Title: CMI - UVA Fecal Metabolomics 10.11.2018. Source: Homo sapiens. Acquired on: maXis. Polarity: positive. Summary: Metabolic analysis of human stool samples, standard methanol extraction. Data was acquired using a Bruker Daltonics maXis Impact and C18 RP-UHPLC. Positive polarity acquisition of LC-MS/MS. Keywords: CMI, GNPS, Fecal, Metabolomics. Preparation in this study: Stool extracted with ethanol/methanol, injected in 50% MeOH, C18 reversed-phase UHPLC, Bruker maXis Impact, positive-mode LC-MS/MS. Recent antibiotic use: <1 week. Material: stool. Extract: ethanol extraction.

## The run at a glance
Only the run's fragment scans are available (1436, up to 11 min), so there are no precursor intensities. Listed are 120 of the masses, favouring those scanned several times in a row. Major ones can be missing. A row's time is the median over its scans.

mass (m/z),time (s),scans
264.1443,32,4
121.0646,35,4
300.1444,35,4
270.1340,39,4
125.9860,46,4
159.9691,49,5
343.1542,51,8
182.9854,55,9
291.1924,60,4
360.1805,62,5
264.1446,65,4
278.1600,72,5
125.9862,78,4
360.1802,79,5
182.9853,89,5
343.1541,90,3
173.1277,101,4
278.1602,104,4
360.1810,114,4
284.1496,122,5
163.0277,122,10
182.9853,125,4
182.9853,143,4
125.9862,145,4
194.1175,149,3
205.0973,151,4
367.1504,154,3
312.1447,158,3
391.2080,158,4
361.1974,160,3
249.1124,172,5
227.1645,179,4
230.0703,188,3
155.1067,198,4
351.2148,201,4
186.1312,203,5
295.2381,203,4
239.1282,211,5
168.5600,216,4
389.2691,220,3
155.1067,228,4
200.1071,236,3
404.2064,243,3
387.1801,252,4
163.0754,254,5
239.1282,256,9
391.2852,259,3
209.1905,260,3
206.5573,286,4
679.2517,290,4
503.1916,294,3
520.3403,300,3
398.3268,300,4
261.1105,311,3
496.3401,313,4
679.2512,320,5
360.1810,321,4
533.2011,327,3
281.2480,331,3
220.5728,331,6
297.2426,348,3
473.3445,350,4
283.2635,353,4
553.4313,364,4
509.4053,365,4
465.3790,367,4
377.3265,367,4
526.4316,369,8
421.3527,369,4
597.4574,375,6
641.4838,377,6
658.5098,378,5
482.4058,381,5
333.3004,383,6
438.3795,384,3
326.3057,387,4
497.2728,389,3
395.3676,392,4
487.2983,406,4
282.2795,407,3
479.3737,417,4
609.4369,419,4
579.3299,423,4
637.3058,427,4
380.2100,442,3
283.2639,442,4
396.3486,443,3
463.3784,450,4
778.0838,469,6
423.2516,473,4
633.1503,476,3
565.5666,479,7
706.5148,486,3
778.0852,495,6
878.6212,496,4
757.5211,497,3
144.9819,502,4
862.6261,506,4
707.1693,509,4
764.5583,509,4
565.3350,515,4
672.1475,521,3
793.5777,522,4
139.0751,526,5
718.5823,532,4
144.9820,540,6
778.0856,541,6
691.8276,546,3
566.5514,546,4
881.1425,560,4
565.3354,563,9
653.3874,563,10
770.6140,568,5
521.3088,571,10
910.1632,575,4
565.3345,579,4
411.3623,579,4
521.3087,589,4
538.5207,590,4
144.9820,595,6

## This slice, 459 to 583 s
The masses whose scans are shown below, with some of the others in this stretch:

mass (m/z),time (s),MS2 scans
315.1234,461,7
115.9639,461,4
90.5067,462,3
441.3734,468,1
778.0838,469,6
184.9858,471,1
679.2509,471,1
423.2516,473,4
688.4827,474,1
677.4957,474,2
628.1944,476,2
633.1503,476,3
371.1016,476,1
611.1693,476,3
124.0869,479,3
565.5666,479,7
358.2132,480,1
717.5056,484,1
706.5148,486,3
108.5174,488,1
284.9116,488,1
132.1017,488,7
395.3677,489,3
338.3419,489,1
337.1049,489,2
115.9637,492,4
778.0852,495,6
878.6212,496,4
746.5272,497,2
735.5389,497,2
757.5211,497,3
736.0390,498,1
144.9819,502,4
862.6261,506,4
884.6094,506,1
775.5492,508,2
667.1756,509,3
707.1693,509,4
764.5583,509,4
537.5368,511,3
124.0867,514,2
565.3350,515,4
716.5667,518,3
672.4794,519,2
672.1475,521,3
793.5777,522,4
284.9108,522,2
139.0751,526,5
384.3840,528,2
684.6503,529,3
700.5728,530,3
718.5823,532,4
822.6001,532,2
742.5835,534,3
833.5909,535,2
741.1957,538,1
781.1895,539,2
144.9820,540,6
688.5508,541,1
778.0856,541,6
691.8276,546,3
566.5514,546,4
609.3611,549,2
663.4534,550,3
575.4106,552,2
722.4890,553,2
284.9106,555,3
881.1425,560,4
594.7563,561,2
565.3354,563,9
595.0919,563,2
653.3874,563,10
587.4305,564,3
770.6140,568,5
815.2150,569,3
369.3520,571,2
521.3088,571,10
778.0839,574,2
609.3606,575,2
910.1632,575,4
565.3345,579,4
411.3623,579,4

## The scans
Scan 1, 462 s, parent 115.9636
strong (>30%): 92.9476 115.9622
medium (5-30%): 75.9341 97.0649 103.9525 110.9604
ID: Likely inorganic or metal-containing ion.

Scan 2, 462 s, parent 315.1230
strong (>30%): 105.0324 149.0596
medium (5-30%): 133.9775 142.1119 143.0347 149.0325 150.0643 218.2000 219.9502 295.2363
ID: [M+H]+ of C18H18O5; probably Diethylene glycol dibenzoate, O=C(OCCOCCOC(=O)c1ccccc1)c1ccccc1 or a near isomer.
Peaks: 105.0324: C7H5O+ | 149.0596: C9H9O2+ (loss of C9H10O3)
Candidates for C18H18O5 [M+H]+, with the chance of each: Diethylene glycol dibenzoate, O=C(OCCOCCOC(=O)c1ccccc1)c1ccccc1: 45% | something else: 55%

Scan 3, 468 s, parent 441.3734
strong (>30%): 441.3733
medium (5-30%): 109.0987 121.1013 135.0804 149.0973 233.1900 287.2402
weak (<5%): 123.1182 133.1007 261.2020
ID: Ion C30H49O2+, likely [M+H]+ of C30H48O2; structure open.

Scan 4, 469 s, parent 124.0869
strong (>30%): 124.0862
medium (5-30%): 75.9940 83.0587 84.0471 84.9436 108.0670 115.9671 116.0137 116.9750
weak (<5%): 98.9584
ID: Tentative composition C6H10N3+. This scan alone may not settle the call.

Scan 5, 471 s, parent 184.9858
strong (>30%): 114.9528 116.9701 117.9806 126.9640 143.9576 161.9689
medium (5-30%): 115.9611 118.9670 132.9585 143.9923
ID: Likely inorganic or metal-containing ion.

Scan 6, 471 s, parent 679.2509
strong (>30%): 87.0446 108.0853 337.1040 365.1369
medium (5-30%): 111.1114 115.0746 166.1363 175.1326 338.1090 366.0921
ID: Tentative composition C36H35N6O8+. This scan alone may not settle the call.
Peaks: 87.0446: C4H7O2+ | 115.0746: C6H11O2+ | 175.1326: C9H19O3+ | 338.1090: C13H16N5O6+ | 365.1369: C22H21O5+

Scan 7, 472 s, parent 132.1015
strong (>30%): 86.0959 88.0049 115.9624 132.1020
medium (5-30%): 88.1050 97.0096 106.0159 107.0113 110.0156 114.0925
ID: Composition C6H14NO2+; not identified further. This scan alone may not settle the call. Some main peaks are unassigned, so the spectrum may be mixed.

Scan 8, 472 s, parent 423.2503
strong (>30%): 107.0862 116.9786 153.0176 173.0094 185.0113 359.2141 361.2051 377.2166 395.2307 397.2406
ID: Tentative composition C25H36NaO4+. Some main peaks are unassigned, so the spectrum may be mixed.

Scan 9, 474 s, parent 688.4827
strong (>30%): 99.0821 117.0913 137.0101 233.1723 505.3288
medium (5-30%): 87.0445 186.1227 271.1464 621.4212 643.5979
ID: Small ions: 117.0913 C6H13O2+, 87.0445 C4H7O2+.

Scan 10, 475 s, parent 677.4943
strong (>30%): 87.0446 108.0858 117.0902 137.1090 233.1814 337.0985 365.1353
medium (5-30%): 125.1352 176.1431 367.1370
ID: Small ions: 87.0446 C4H7O2+.

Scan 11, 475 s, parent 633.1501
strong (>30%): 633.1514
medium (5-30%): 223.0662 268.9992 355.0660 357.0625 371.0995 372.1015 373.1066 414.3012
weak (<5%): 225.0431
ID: Tentative composition C33H31Cl2N4O3S+. This scan alone may not settle the call.
Peaks: 223.0662: C8H16ClN2OS+ | 357.0625: C15H17Cl2N3O3+• | 633.1514: precursor

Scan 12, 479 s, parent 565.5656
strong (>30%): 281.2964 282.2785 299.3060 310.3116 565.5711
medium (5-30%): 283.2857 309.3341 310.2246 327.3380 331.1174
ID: Composition C36H73N2O2+; not identified further. This scan alone may not settle the call.

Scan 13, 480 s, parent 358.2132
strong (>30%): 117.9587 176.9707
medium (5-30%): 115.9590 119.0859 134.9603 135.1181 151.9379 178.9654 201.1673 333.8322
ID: Small ions: 119.0859 C9H11+.

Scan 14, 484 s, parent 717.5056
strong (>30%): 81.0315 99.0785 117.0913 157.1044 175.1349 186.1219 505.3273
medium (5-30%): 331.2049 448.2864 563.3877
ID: Small ions: 117.0913 C6H13O2+.

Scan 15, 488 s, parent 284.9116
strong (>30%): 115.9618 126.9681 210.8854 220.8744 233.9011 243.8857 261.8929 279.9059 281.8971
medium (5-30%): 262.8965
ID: Likely inorganic or metal-containing ion.

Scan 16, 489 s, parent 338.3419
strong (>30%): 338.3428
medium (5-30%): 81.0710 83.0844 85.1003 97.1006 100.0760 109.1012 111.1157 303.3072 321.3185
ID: A weak lead: FA 22:1 amide, C22H43NO, [M+H]+.
Peaks: 85.1003: C6H13+ | 97.1006: C7H13+ | 100.0760: C5H10NO+ | 109.1012: C8H13+ | 111.1157: C8H15+ | 338.3428: precursor

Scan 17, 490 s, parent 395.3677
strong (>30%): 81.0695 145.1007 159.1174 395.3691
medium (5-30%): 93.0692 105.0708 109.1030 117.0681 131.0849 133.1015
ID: Small ions: 145.1007 C11H13+, 133.1015 C10H13+, 131.0849 C10H11+, 93.0692 C7H9+, 81.0695 C6H9+.

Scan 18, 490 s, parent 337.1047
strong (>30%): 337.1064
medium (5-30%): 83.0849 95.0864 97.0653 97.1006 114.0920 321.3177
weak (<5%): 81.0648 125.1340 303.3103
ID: Small ions: 97.1006 C7H13+, 97.0653 C6H9O+, 83.0849 C6H11+.

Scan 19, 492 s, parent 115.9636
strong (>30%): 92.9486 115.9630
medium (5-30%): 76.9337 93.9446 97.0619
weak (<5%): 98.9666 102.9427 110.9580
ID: Likely inorganic or metal-containing ion.

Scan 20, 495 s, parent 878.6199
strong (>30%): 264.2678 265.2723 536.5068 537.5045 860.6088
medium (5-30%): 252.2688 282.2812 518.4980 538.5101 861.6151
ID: A weak lead: Hex2Cer 34:1;O3, C46H87NO14, [M+H]+.

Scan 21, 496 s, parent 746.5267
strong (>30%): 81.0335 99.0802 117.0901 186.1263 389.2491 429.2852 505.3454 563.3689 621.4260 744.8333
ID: Small ions: 99.0802 C6H11O+, 81.0335 C5H5O+.

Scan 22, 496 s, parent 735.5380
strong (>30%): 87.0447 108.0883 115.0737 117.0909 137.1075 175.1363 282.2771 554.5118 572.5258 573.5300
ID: Small ions: 137.1075 C8H13N2+, 117.0909 C6H13O2+.

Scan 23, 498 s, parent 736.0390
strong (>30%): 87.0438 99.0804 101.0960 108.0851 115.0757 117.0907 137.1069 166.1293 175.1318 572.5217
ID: Small ions: 137.1069 C8H13N2+, 117.0907 C6H13O2+, 115.0757 C6H11O2+, 101.0960 C6H13O+, 99.0804 C6H11O+, 87.0438 C4H7O2+.

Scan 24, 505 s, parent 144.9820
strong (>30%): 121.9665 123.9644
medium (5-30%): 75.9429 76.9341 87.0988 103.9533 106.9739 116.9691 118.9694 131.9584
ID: Likely inorganic or metal-containing ion.

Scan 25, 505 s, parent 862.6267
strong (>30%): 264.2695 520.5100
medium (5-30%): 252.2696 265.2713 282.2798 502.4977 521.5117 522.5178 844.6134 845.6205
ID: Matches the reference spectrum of Hex2Cer 18:1;O2/16:0: C46H87NO13, ion [M+H]+. Belongs to dihexosylceramide.
Peaks: 282.2798: C18H36NO+ | 502.4977: C34H64NO+ | 520.5100: C34H66NO2+ | 844.6134: C46H86NO12+ (loss of H2O) | 845.6205: C46H87NO12+•

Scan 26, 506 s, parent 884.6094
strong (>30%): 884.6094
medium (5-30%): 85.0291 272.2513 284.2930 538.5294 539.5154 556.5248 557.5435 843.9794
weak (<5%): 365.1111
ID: Elutes with scan 25, and the two masses fit one molecule, C46H87NO13, as [M+H]+ there and [M+Na]+ here. The ion is then C46H87NNaO13+.

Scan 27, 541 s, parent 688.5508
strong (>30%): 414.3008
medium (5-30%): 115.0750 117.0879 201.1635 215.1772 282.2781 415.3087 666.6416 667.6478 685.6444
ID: Composition C42H74NO6+; not identified further.
Peaks: 115.0750: C6H11O2+ | 201.1635: C15H21+ | 282.2781: C18H36NO+ | 414.3008: C26H40NO3+ | 415.3087: C26H41NO3+•

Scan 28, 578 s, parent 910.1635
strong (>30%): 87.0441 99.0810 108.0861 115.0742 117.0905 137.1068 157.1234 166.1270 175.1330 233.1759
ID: Small ions: 137.1068 C8H13N2+, 99.0810 C6H11O+, 87.0441 C4H7O2+.

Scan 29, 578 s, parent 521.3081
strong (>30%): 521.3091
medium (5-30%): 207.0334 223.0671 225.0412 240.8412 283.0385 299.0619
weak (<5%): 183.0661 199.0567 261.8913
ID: Likely siloxane background ion. This scan alone may not settle the call.

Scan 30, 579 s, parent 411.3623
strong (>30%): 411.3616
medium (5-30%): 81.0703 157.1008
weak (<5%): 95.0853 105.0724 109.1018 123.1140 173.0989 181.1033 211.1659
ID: Ion C29H47O+, likely [M+H]+ of C29H46O; structure open.

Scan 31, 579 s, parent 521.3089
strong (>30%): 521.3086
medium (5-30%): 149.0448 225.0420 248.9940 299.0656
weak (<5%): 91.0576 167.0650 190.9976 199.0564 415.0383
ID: Likely siloxane background ion. This scan alone may not settle the call.

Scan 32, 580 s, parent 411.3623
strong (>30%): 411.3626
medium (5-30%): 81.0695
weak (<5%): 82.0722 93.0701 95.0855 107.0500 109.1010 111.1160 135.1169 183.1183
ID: Tentative composition C29H47O+.
Peaks: 81.0695: C6H9+ | 93.0701: C7H9+ | 95.0855: C7H11+ | 109.1010: C8H13+ | 111.1160: C8H15+ | 135.1169: C10H15+ | 411.3626: precursor
Candidates for C29H46O [M+H]+, with the chance of each: 4alpha-methyl-5alpha-ergosta-8,14,24(28)-trien-3beta-ol, C=C(CCC(C)C1CC=C2C3=C(CCC21C)C1(C)CCC(O)C(C)C1CC3)C(C)C: 13% | C=C(CCC(C)C1CC=C2C3=C(CCC21C)C1(C)CCC(O)CC1CC3)C(C)CC: 7% | Calysterol, CC(C)C1=C(CC(C)C2CCC3C4CC=C5CC(O)CCC5(C)C4CCC23C)C1C: 5% | CCC(CCC(C)C1CCC2C3=CCC4CC(=O)CCC4(C)C3=CCC21C)C(C)C: 3% | something else: 72%

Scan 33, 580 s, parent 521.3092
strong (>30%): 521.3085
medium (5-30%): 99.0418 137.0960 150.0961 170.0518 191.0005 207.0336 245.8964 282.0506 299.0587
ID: Likely siloxane background ion. This scan alone may not settle the call.

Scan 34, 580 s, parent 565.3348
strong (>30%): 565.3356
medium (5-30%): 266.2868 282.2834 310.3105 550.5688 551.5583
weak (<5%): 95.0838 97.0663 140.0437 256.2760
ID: No annotation.

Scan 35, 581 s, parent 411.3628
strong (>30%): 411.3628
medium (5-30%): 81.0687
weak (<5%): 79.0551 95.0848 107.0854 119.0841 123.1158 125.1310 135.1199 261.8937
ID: Tentative composition C29H47O+. This scan alone may not settle the call.

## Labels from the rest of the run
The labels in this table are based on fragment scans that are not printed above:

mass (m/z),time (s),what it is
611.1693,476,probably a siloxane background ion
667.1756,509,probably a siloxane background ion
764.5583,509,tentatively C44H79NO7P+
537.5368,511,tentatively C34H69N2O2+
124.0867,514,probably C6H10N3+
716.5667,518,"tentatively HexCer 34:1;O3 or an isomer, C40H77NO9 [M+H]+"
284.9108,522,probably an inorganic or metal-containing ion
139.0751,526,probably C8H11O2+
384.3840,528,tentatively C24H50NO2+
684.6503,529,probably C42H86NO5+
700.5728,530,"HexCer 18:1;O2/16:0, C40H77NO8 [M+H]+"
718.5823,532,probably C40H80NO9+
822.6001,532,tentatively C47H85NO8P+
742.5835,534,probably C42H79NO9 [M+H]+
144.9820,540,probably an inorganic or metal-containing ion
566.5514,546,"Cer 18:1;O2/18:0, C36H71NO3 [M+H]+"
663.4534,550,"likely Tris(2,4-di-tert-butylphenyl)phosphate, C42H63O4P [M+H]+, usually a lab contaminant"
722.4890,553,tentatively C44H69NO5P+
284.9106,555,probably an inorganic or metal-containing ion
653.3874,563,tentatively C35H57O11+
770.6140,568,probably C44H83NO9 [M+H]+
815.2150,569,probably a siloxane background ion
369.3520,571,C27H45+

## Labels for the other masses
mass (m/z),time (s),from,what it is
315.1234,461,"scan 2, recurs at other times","likely Diethylene glycol dibenzoate or an isomer, C18H18O5 [M+H]+, usually a lab contaminant (perhaps background, or a peak's tail)"
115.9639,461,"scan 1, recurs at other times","probably an inorganic or metal-containing ion (perhaps background, or a peak's tail)"
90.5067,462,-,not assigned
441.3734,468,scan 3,probably C30H48O2 [M+H]+
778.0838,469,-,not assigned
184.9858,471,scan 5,probably an inorganic or metal-containing ion
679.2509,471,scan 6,tentatively C36H35N6O8+
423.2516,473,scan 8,tentatively C25H36NaO4+ (the spectrum may be mixed)
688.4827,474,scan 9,not assigned
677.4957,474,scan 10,not assigned
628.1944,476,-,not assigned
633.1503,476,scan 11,tentatively C33H31Cl2N4O3S+
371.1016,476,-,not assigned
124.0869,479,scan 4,tentatively C6H10N3+
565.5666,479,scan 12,probably C36H73N2O2+
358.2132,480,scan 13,not assigned
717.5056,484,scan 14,not assigned
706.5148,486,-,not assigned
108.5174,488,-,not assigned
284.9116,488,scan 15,probably an inorganic or metal-containing ion
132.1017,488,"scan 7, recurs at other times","probably C6H14NO2+ (the spectrum may be mixed) (perhaps background, or a peak's tail)"
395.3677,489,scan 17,not assigned
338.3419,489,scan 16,"tentatively FA 22:1 amide, C22H43NO [M+H]+, usually a lab contaminant"
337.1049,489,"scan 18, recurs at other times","not assigned (perhaps background, or a peak's tail)"
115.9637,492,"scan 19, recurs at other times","probably an inorganic or metal-containing ion (perhaps background, or a peak's tail)"
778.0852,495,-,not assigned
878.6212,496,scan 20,"tentatively Hex2Cer 34:1;O3, C46H87NO14 [M+H]+"
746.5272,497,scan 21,not assigned
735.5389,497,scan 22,not assigned
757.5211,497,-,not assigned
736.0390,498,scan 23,not assigned
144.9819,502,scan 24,probably an inorganic or metal-containing ion
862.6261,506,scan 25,"putatively Hex2Cer 18:1;O2/16:0, C46H87NO13 [M+H]+"
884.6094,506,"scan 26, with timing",probably [M+Na]+ of the molecule that gives 862.6261 (putatively Hex2Cer 18:1;O2/16:0)
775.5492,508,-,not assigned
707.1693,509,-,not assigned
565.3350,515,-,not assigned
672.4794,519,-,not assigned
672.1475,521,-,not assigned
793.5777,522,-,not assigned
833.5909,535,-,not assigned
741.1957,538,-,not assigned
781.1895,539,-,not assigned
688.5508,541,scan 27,C42H74NO6+
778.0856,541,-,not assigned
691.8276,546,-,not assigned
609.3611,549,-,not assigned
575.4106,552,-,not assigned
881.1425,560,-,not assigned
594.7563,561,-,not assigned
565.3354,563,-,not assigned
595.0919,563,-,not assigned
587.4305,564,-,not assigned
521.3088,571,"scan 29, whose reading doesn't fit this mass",not assigned
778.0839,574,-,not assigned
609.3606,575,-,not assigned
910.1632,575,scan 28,not assigned
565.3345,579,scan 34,not assigned
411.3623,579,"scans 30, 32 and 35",probably C29H46O [M+H]+

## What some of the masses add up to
- At 506 s, 2 masses probably come from one molecule, putatively Hex2Cer 18:1;O2/16:0 (C46H87NO13): 862.6261 [M+H]+ and 884.6094 [M+Na]+.